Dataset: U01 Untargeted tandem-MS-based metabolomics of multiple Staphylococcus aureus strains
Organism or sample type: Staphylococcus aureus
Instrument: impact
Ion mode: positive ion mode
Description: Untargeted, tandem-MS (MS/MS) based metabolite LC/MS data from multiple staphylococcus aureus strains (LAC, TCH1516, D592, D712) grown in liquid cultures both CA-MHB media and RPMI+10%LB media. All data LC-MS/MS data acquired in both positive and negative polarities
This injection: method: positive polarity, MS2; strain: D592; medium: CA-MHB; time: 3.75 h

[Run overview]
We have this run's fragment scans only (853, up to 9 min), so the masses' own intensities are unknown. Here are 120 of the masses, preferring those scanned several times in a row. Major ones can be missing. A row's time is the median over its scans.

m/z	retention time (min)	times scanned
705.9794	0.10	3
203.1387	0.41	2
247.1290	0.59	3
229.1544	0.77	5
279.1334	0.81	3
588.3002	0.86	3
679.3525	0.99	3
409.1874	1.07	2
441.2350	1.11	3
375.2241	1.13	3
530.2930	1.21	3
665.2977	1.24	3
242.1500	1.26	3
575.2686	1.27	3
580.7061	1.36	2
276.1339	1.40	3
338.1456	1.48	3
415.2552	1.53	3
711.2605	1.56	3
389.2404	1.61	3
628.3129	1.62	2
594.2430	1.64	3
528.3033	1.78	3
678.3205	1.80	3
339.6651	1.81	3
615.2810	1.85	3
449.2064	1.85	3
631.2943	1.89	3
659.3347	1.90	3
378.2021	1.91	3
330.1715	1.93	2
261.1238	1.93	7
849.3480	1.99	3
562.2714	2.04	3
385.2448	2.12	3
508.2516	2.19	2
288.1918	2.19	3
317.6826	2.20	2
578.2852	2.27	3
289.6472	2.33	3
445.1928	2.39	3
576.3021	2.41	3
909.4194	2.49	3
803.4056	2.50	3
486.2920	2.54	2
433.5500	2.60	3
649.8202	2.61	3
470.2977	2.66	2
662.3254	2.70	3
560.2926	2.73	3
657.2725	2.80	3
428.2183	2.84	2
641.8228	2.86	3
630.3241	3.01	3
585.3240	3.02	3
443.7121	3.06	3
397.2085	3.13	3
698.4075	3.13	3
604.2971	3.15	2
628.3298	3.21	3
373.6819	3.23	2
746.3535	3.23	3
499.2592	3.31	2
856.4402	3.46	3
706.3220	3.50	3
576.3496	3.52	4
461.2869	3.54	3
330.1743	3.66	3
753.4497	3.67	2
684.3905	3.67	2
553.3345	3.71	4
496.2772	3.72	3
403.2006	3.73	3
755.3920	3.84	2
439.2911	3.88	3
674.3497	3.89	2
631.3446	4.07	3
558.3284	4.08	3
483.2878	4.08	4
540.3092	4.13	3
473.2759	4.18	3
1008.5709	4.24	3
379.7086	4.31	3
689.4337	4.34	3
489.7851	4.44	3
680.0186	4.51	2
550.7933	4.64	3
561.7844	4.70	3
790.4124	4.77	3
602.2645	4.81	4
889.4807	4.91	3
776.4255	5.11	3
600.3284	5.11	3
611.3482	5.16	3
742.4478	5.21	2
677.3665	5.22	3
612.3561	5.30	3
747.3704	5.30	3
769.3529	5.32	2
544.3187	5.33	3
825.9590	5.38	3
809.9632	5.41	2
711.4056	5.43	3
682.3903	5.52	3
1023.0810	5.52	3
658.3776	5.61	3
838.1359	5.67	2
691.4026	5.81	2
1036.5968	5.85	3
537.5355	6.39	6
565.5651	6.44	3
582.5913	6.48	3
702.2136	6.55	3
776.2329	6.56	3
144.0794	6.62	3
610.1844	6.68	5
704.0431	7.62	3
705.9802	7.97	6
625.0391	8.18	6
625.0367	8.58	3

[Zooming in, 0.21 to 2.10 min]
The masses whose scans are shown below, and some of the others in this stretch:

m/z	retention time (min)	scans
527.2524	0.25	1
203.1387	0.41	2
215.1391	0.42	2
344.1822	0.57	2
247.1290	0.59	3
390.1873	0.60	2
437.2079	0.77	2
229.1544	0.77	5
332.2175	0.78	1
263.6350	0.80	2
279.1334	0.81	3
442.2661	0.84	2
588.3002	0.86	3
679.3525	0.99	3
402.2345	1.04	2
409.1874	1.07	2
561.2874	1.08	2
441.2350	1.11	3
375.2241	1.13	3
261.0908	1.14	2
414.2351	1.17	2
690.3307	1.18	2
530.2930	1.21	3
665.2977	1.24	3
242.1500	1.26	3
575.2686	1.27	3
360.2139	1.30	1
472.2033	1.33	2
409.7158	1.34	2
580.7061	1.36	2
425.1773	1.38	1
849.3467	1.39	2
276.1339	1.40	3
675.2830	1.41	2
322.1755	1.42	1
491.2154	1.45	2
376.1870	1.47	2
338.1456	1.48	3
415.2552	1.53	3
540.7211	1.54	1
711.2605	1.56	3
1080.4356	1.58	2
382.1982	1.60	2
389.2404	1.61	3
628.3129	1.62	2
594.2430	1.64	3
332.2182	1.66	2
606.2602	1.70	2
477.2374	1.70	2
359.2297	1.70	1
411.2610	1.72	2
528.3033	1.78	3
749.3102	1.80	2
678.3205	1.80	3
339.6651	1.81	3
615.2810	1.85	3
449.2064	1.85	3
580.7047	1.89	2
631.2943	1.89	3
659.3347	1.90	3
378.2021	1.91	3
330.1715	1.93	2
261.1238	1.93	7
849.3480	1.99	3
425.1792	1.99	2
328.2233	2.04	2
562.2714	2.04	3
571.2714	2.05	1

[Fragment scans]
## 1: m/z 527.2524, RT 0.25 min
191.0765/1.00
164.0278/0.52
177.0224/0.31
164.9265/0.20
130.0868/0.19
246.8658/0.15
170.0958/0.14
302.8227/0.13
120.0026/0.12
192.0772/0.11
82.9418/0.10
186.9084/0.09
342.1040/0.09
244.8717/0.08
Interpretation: Low-mass fragments fit 170.0958 C12H12N+. Formula: undetermined. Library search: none.

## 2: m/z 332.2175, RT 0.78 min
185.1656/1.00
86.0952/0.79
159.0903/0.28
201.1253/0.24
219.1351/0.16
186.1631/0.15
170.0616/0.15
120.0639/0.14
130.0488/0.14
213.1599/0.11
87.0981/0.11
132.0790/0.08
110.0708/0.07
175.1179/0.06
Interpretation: C15H30N3O5+; most likely C15H29N3O5 as [M+H]+. No structure assigned. Likely class: Polypeptides.
Ranked candidates for C15H29N3O5 [M+H]+:
  Ile-Val-Thr, CCC(C)C(N)C(=O)NC(C(=O)NC(C(=O)O)C(C)O)C(C)C (26%)
  Leu-Val-Thr, CC(C)CC(N)C(=O)NC(C(=O)NC(C(=O)O)C(C)O)C(C)C (21%)
  something else (53%)
Annotated peaks:
  86.0952 C5H12N+
  110.0708 C5H8N3+
  120.0639 C4H10NO3+
  130.0488 C5H8NO3+
  132.0790 C9H10N+
  159.0903 C10H11N2+
  201.1253 C14H17O+
  213.1599 C11H21N2O2+ (loss of C4H9NO3)

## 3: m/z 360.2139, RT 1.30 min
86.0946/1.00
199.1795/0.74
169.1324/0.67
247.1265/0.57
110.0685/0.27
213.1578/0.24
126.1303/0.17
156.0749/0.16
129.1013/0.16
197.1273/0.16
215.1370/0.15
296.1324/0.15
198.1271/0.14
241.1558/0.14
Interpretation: C16H30N3O6+; most likely C16H29N3O6 as [M+H]+. No structure assigned. This scan alone may not settle the call.
Ranked candidates for C16H29N3O6 [M+H]+:
  Ile-Ile-Asp, CCC(C)C(N)C(=O)NC(C(=O)NC(CC(=O)O)C(=O)O)C(C)CC (4%)
  Ile-Leu-Asp, CCC(C)C(N)C(=O)NC(CC(C)C)C(=O)NC(CC(=O)O)C(=O)O (4%)
  Leu-Ile-Asp, CCC(C)C(NC(=O)C(N)CC(C)C)C(=O)NC(CC(=O)O)C(=O)O (4%)
  Leu-Leu-Asp, CC(C)CC(N)C(=O)NC(CC(C)C)C(=O)NC(CC(=O)O)C(=O)O (3%)
  something else (85%)
Annotated peaks:
  86.0946 C5H12N+
  129.1013 C6H13N2O+
  156.0749 C6H10N3O2+
  169.1324 C9H17N2O+ (loss of C7H13NO5)
  197.1273 C10H17N2O2+ (loss of C6H13NO4)
  198.1271 C14H16N+
  199.1795 C11H23N2O+ (loss of C5H7NO5)
  213.1578 C11H21N2O2+ (loss of C5H9NO4)
  215.1370 C10H19N2O3+ (loss of C6H11NO3)
  247.1265 C10H19N2O5+ (loss of C6H11NO)

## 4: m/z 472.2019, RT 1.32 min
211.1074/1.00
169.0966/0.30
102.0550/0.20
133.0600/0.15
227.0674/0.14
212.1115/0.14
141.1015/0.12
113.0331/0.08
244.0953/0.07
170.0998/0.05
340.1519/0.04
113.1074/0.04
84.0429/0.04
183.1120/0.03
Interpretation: Ion formula probably C19H30N5O9+.
Annotated peaks:
  102.0550 C4H8NO2+
  113.0331 C4H5N2O2+
  133.0600 C4H9N2O3+
  141.1015 C7H13N2O+
  169.0966 C8H13N2O2+
  211.1074 C10H15N2O3+
  227.0674 C14H11O3+
  244.0953 C14H14NO3+

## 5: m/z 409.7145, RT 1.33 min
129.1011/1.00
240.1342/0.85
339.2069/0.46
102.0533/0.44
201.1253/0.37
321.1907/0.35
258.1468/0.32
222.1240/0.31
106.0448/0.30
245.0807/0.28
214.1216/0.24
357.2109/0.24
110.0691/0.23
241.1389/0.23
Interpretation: Low-mass fragments fit 102.0533 C4H8NO2+. Formula: undetermined. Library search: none.

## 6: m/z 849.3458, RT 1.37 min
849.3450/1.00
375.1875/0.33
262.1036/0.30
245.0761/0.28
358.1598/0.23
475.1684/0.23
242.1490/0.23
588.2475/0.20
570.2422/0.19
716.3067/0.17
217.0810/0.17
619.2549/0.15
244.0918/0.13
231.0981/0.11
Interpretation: Ion formula probably C33H53N8O18+.
Annotated peaks:
  242.1490 C11H20N3O3+
  849.3450 C33H53N8O18+ precursor

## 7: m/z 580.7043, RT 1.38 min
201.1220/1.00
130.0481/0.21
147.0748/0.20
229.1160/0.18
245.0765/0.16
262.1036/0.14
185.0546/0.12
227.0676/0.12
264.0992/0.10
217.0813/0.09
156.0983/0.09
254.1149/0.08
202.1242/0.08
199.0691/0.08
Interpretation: Low-mass fragments fit 147.0748 C5H11N2O3+. Formula: undetermined. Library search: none.

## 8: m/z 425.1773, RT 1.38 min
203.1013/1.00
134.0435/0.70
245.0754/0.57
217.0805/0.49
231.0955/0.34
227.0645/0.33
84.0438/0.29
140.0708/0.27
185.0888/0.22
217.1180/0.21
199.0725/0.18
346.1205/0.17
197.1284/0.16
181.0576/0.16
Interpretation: Low-mass fragments fit 140.0708 C7H10NO2+, 84.0438 C4H6NO+. Formula: undetermined. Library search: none.

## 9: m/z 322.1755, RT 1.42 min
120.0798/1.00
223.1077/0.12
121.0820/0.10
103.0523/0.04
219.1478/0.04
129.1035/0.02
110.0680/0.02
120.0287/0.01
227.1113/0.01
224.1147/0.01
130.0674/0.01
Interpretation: Likely Val-Phe-Gly, CC(C)C(N)C(=O)NC(Cc1ccccc1)C(=O)NCC(=O)O or a close isomer (C16H23N3O4, [M+H]+). Likely class: Polypeptides.
Annotated peaks:
  103.0523 C8H7+
  120.0798 C8H10N+
  219.1478 C13H19N2O+ (loss of C3H5NO3)
  223.1077 C11H15N2O3+ (loss of C5H9NO)

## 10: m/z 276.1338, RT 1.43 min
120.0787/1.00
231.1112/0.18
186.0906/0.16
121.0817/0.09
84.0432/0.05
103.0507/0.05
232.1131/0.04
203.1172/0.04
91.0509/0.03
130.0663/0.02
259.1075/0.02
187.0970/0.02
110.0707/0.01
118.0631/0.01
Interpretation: [M+H]+ of C14H17N3O3; a weak lead is Cyclo(S-Phe-S-Gln), NC(=O)CCC1NC(=O)C(Cc2ccccc2)NC1=O or something close to it. Likely class: Carboxylic acids and derivatives.
Annotated peaks:
  84.0432 C4H6NO+ (loss of C10H12N2O2)
  103.0507 C3H7N2O2+ (loss of C11H11NO)
  120.0787 C8H10N+ (loss of C6H8N2O3)
  186.0906 C12H12NO+ (loss of C2H6N2O2)
  231.1112 C13H15N2O2+ (loss of CH3NO)

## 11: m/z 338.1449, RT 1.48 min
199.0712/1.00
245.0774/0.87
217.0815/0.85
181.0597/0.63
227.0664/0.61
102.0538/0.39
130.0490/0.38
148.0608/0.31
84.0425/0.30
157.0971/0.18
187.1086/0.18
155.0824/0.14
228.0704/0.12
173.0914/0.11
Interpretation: Low-mass fragments fit 130.0490 C5H8NO3+, 102.0538 C4H8NO2+. Formula: undetermined. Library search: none.

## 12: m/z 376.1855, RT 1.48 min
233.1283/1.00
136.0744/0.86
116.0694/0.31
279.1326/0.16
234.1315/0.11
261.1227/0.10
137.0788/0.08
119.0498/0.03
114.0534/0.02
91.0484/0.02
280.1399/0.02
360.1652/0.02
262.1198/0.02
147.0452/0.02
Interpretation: [M+H]+ of C19H25N3O5; a weak lead is Pro-Tyr-Pro, O=C(NC(Cc1ccc(O)cc1)C(=O)N1CCCC1C(=O)O)C1CCCN1 or something close to it. Likely class: Polypeptides.
Annotated peaks:
  116.0694 C5H10NO2+
  136.0744 C8H10NO+
  233.1283 C13H17N2O2+ (loss of C6H9NO3)
  261.1227 C14H17N2O3+ (loss of C5H9NO2)
  279.1326 C14H19N2O4+ (loss of C5H7NO)

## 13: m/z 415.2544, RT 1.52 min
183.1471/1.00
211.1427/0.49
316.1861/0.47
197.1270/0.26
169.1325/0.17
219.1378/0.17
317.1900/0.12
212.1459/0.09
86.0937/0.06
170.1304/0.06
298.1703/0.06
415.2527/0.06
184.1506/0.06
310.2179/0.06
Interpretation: C19H35N4O6+; most likely C19H34N4O6 as [M+H]+. No structure assigned. Likely class: Polypeptides.
Annotated peaks:
  169.1325 C9H17N2O+
  183.1471 C10H19N2O+
  197.1270 C10H17N2O2+
  211.1427 C11H19N2O2+
  219.1378 C14H19O2+ (loss of C5H16N4O4)
  310.2179 C14H32NO6+ (loss of C5H3N3)
  316.1861 C14H26N3O5+ (loss of C5H9NO)
  415.2527 C19H35N4O6+ precursor

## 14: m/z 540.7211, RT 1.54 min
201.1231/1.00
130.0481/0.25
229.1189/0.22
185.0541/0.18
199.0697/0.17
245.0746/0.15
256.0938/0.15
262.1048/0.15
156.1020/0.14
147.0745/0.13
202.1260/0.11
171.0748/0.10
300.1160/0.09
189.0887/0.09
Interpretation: Low-mass fragments fit 156.1020 C8H14NO2+, 147.0745 C5H11N2O3+. Formula: undetermined. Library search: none.

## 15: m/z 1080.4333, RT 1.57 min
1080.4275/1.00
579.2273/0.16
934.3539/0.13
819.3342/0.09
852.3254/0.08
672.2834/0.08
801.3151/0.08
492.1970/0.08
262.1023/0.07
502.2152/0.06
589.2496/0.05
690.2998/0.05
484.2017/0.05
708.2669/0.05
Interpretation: Formula: undetermined. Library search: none.

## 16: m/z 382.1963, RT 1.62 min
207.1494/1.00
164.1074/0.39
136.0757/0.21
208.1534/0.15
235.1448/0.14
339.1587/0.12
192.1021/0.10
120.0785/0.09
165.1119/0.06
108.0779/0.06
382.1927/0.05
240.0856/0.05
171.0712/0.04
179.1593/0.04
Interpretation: Ion formula probably C18H28N3O6+.
Annotated peaks:
  120.0785 C8H10N+
  136.0757 C8H10NO+
  192.1021 C11H14NO2+ (loss of C7H14N2O4)
  207.1494 C12H19N2O+ (loss of C6H9NO5)
  240.0856 C11H14NO5+ (loss of C7H14N2O)
  382.1927 C18H28N3O6+ precursor

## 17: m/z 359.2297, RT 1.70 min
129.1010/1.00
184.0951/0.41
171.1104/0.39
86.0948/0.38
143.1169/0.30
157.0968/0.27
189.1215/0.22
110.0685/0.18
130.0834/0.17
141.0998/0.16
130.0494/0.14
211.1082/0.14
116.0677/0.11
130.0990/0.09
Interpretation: Ion formula probably C16H31N4O5+. This scan alone may not settle the call.
Annotated peaks:
  86.0948 C5H12N+
  129.1010 C6H13N2O+
  130.0494 C5H8NO3+
  141.0998 C7H13N2O+
  143.1169 C7H15N2O+
  157.0968 C7H13N2O2+
  171.1104 C8H15N2O2+ (loss of C8H16N2O3)
  184.0951 C9H14NO3+ (loss of C7H17N3O2)
  189.1215 C8H17N2O3+ (loss of C8H14N2O2)

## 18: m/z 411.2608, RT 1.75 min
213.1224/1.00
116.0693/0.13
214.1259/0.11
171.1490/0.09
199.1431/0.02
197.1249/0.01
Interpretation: Likely CC(C)C(N)C(=O)NC(C(=O)N1CCCC1C(=O)N1CCCC1C(=O)O)C(C)C or a close isomer (C20H34N4O5, [M+H]+). Likely class: Polypeptides.
Annotated peaks:
  116.0693 C5H10NO2+
  171.1490 C9H19N2O+
  213.1224 C10H17N2O3+ (loss of C10H18N2O2)

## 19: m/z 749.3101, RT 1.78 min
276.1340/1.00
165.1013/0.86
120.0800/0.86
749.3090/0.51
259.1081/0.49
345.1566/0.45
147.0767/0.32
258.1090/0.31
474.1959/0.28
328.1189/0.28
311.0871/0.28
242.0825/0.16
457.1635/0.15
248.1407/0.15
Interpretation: Ion formula probably C32H45N8O13+.
Ranked candidates for C32H44N8O13 [M+H]+:
  C=C(NC(=O)C(CCC(N)=O)NC(=O)C(N)Cc1ccccc1)C(=O)NC(CCC(=O)O)C(=O)NC(CCC(=O)O)C(=O)NC(CCC(N)=O)C(=O)O (in silico) (12%)
  something else (88%)
Annotated peaks:
  120.0800 C8H10N+
  147.0767 C5H11N2O3+
  165.1013 C9H13N2O+
  248.1407 C18H18N+
  749.3090 C32H45N8O13+ precursor

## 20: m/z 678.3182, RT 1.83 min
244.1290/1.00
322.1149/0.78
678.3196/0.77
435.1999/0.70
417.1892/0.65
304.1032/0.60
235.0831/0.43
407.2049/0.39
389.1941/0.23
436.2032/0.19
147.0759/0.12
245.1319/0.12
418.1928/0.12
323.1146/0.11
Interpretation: Ion formula probably C29H44N9O10+.
Annotated peaks:
  147.0759 C5H11N2O3+
  678.3196 C29H44N9O10+ precursor

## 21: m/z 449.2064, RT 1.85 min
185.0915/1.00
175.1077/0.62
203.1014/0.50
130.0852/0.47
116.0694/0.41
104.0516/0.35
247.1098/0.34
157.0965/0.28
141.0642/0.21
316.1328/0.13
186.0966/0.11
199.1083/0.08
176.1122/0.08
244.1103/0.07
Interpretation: [M+H]+ of C18H32N4O7S; a weak lead is CSCCC(NC(=O)C(NC(=O)C(N)C(C)O)C(C)O)C(=O)N1CCCC1C(=O)O or something close to it. Likely class: Carboxylic acids and derivatives.
Annotated peaks:
  104.0516 C4H10NS+
  116.0694 C5H10NO2+
  130.0852 C6H12NO2+
  141.0642 C6H9N2O2+
  157.0965 C7H13N2O2+
  175.1077 C7H15N2O3+
  185.0915 C8H13N2O3+
  203.1014 C8H15N2O4+
  247.1098 C10H19N2O3S+

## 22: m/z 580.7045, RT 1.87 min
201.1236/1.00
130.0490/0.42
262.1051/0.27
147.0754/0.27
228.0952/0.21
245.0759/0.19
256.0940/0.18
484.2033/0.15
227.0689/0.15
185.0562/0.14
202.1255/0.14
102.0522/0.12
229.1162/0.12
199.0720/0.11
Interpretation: Low-mass fragments fit 130.0490 C5H8NO3+. Formula: undetermined. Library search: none.

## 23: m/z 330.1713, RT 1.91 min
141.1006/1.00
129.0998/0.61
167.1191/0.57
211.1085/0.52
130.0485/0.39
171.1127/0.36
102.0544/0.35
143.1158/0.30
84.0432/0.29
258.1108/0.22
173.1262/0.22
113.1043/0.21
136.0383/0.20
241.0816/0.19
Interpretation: Low-mass fragments fit 102.0544 C4H8NO2+. Formula: undetermined. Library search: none.

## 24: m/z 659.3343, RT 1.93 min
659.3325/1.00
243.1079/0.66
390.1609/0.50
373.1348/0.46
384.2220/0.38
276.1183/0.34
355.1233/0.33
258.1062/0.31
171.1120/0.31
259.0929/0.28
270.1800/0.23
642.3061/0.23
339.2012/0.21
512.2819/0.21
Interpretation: C27H47N8O11+; most likely C27H46N8O11 as [M+H]+. No structure assigned.
Ranked candidates for C27H46N8O11 [M+H]+:
  CCC(C)C(N)C(=O)NCC(=O)NC(C(=O)NC(CC(N)=O)C(=O)NC(CCC(N)=O)C(=O)NC(CCC(=O)O)C(=O)O)C(C)C (in silico) (16%)
  something else (84%)
Annotated peaks:
  171.1120 C8H15N2O2+
  270.1800 C13H24N3O3+
  373.1348 C14H21N4O8+
  642.3061 C27H44N7O11+ (loss of NH3)
  659.3325 C27H47N8O11+ precursor

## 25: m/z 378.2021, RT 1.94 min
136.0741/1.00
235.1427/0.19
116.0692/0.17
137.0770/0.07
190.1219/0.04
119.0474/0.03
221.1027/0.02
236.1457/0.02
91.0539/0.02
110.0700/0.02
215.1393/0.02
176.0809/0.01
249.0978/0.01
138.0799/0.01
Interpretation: Likely Tyr-Val-Pro, CC(C)C(NC(=O)C(N)Cc1ccc(O)cc1)C(=O)N1CCCC1C(=O)O or a close isomer (C19H27N3O5, [M+H]+). Likely class: Carboxylic acids and derivatives.
Annotated peaks:
  116.0692 C5H10NO2+
  136.0741 C8H10NO+
  235.1427 C13H19N2O2+ (loss of C6H9NO3)

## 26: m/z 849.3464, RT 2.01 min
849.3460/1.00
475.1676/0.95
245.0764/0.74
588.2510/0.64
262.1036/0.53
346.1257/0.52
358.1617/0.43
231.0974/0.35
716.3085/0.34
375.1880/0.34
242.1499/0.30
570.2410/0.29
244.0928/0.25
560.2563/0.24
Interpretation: Ion formula probably C33H53N8O18+.

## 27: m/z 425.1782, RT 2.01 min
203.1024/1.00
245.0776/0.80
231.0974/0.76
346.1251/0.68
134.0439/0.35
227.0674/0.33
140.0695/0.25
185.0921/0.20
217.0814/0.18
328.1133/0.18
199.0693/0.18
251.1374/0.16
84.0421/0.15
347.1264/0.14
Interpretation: Formula: undetermined. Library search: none.

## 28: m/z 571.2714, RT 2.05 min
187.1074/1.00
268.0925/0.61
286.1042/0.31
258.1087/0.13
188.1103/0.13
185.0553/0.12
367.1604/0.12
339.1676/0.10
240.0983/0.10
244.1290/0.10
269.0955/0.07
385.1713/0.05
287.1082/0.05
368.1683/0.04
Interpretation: C24H39N6O10+; most likely C24H38N6O10 as [M+H]+. No structure assigned.
Annotated peaks:
  187.1074 C8H15N2O3+

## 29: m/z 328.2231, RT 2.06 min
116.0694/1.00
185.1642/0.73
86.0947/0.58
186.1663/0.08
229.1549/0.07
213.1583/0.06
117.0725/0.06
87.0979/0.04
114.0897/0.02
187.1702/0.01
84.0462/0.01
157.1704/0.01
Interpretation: C16H30N3O4+; most likely C16H29N3O4 as [M+H]+. No structure assigned. Likely class: Carboxylic acids and derivatives.
Ranked candidates for C16H29N3O4 [M+H]+:
  Ile-Val-Pro, CCC(C)C(N)C(=O)NC(C(=O)N1CCCC1C(=O)O)C(C)C (10%)
  Val-Ile-Pro, CCC(C)C(NC(=O)C(N)C(C)C)C(=O)N1CCCC1C(=O)O (8%)
  Leu-Val-Pro, CC(C)CC(N)C(=O)NC(C(=O)N1CCCC1C(=O)O)C(C)C (6%)
  Val-Leu-Pro, CC(C)CC(NC(=O)C(N)C(C)C)C(=O)N1CCCC1C(=O)O (4%)
  something else (72%)
Annotated peaks:
  86.0947 C5H12N+
  116.0694 C5H10NO2+
  185.1642 C10H21N2O+ (loss of C6H9NO3)
  213.1583 C11H21N2O2+ (loss of C5H9NO2)

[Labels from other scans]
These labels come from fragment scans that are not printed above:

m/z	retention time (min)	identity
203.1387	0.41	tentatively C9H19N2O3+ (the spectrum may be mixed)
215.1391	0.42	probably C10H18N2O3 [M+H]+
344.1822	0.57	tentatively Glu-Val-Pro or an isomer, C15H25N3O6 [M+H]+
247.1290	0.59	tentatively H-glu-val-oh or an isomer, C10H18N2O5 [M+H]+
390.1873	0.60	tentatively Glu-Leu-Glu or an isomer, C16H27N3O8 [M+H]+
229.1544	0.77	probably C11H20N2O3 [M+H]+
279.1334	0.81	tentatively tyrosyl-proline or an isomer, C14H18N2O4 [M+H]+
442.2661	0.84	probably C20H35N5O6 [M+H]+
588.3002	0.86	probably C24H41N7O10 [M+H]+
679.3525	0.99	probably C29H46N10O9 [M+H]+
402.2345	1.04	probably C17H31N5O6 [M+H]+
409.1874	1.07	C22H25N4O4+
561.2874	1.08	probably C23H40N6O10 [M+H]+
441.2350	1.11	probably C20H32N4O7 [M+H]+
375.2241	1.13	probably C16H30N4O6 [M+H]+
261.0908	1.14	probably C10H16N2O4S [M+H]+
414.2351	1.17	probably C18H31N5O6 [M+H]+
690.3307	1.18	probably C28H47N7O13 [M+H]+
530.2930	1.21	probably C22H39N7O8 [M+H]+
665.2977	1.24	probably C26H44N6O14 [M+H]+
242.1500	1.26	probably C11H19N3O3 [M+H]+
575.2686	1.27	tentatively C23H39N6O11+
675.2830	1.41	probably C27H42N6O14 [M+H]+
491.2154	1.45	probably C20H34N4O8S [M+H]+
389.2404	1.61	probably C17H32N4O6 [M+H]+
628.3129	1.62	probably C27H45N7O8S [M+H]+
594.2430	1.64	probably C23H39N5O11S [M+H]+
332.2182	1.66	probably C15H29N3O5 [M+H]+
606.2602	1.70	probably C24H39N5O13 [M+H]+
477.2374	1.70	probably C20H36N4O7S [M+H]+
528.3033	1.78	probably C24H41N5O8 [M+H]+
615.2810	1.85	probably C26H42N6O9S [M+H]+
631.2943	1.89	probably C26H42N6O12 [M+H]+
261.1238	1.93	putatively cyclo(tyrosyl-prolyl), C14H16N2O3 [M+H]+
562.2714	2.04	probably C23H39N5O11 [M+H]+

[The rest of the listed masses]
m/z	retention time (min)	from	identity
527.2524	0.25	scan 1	unknown
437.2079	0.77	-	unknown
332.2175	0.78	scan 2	probably C15H29N3O5 [M+H]+
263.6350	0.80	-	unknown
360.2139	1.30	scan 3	probably C16H29N3O6 [M+H]+
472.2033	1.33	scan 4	tentatively C19H30N5O9+
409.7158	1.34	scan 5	unknown
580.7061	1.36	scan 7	unknown
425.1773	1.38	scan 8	unknown
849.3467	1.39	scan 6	tentatively C33H53N8O18+
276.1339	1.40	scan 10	tentatively Cyclo(S-Phe-S-Gln) or an isomer, C14H17N3O3 [M+H]+
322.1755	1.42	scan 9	likely Val-Phe-Gly or an isomer, C16H23N3O4 [M+H]+
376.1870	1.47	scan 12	tentatively Pro-Tyr-Pro or an isomer, C19H25N3O5 [M+H]+
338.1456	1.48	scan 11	unknown
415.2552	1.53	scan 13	probably C19H34N4O6 [M+H]+
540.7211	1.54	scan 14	unknown
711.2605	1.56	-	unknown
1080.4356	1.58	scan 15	unknown
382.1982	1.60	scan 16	tentatively C18H28N3O6+
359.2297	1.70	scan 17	tentatively C16H31N4O5+
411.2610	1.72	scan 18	likely CC(C)C(N)C(=O)NC(C(=O)N1CCCC1C(=O)N1CCCC1C(=O)O)C(C)C or an isomer, C20H34N4O5 [M+H]+
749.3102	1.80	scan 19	tentatively C32H45N8O13+
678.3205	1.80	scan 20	tentatively C29H44N9O10+
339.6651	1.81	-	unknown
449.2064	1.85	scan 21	tentatively CSCCC(NC(=O)C(NC(=O)C(N)C(C)O)C(C)O)C(=O)N1CCCC1C(=O)O or an isomer, C18H32N4O7S [M+H]+
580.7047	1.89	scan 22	unknown
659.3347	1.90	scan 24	probably C27H46N8O11 [M+H]+
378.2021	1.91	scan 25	likely Tyr-Val-Pro or an isomer, C19H27N3O5 [M+H]+
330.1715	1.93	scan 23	unknown
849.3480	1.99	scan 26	tentatively C33H53N8O18+
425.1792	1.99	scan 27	unknown
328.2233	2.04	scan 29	probably C16H29N3O4 [M+H]+
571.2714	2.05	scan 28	probably C24H38N6O10 [M+H]+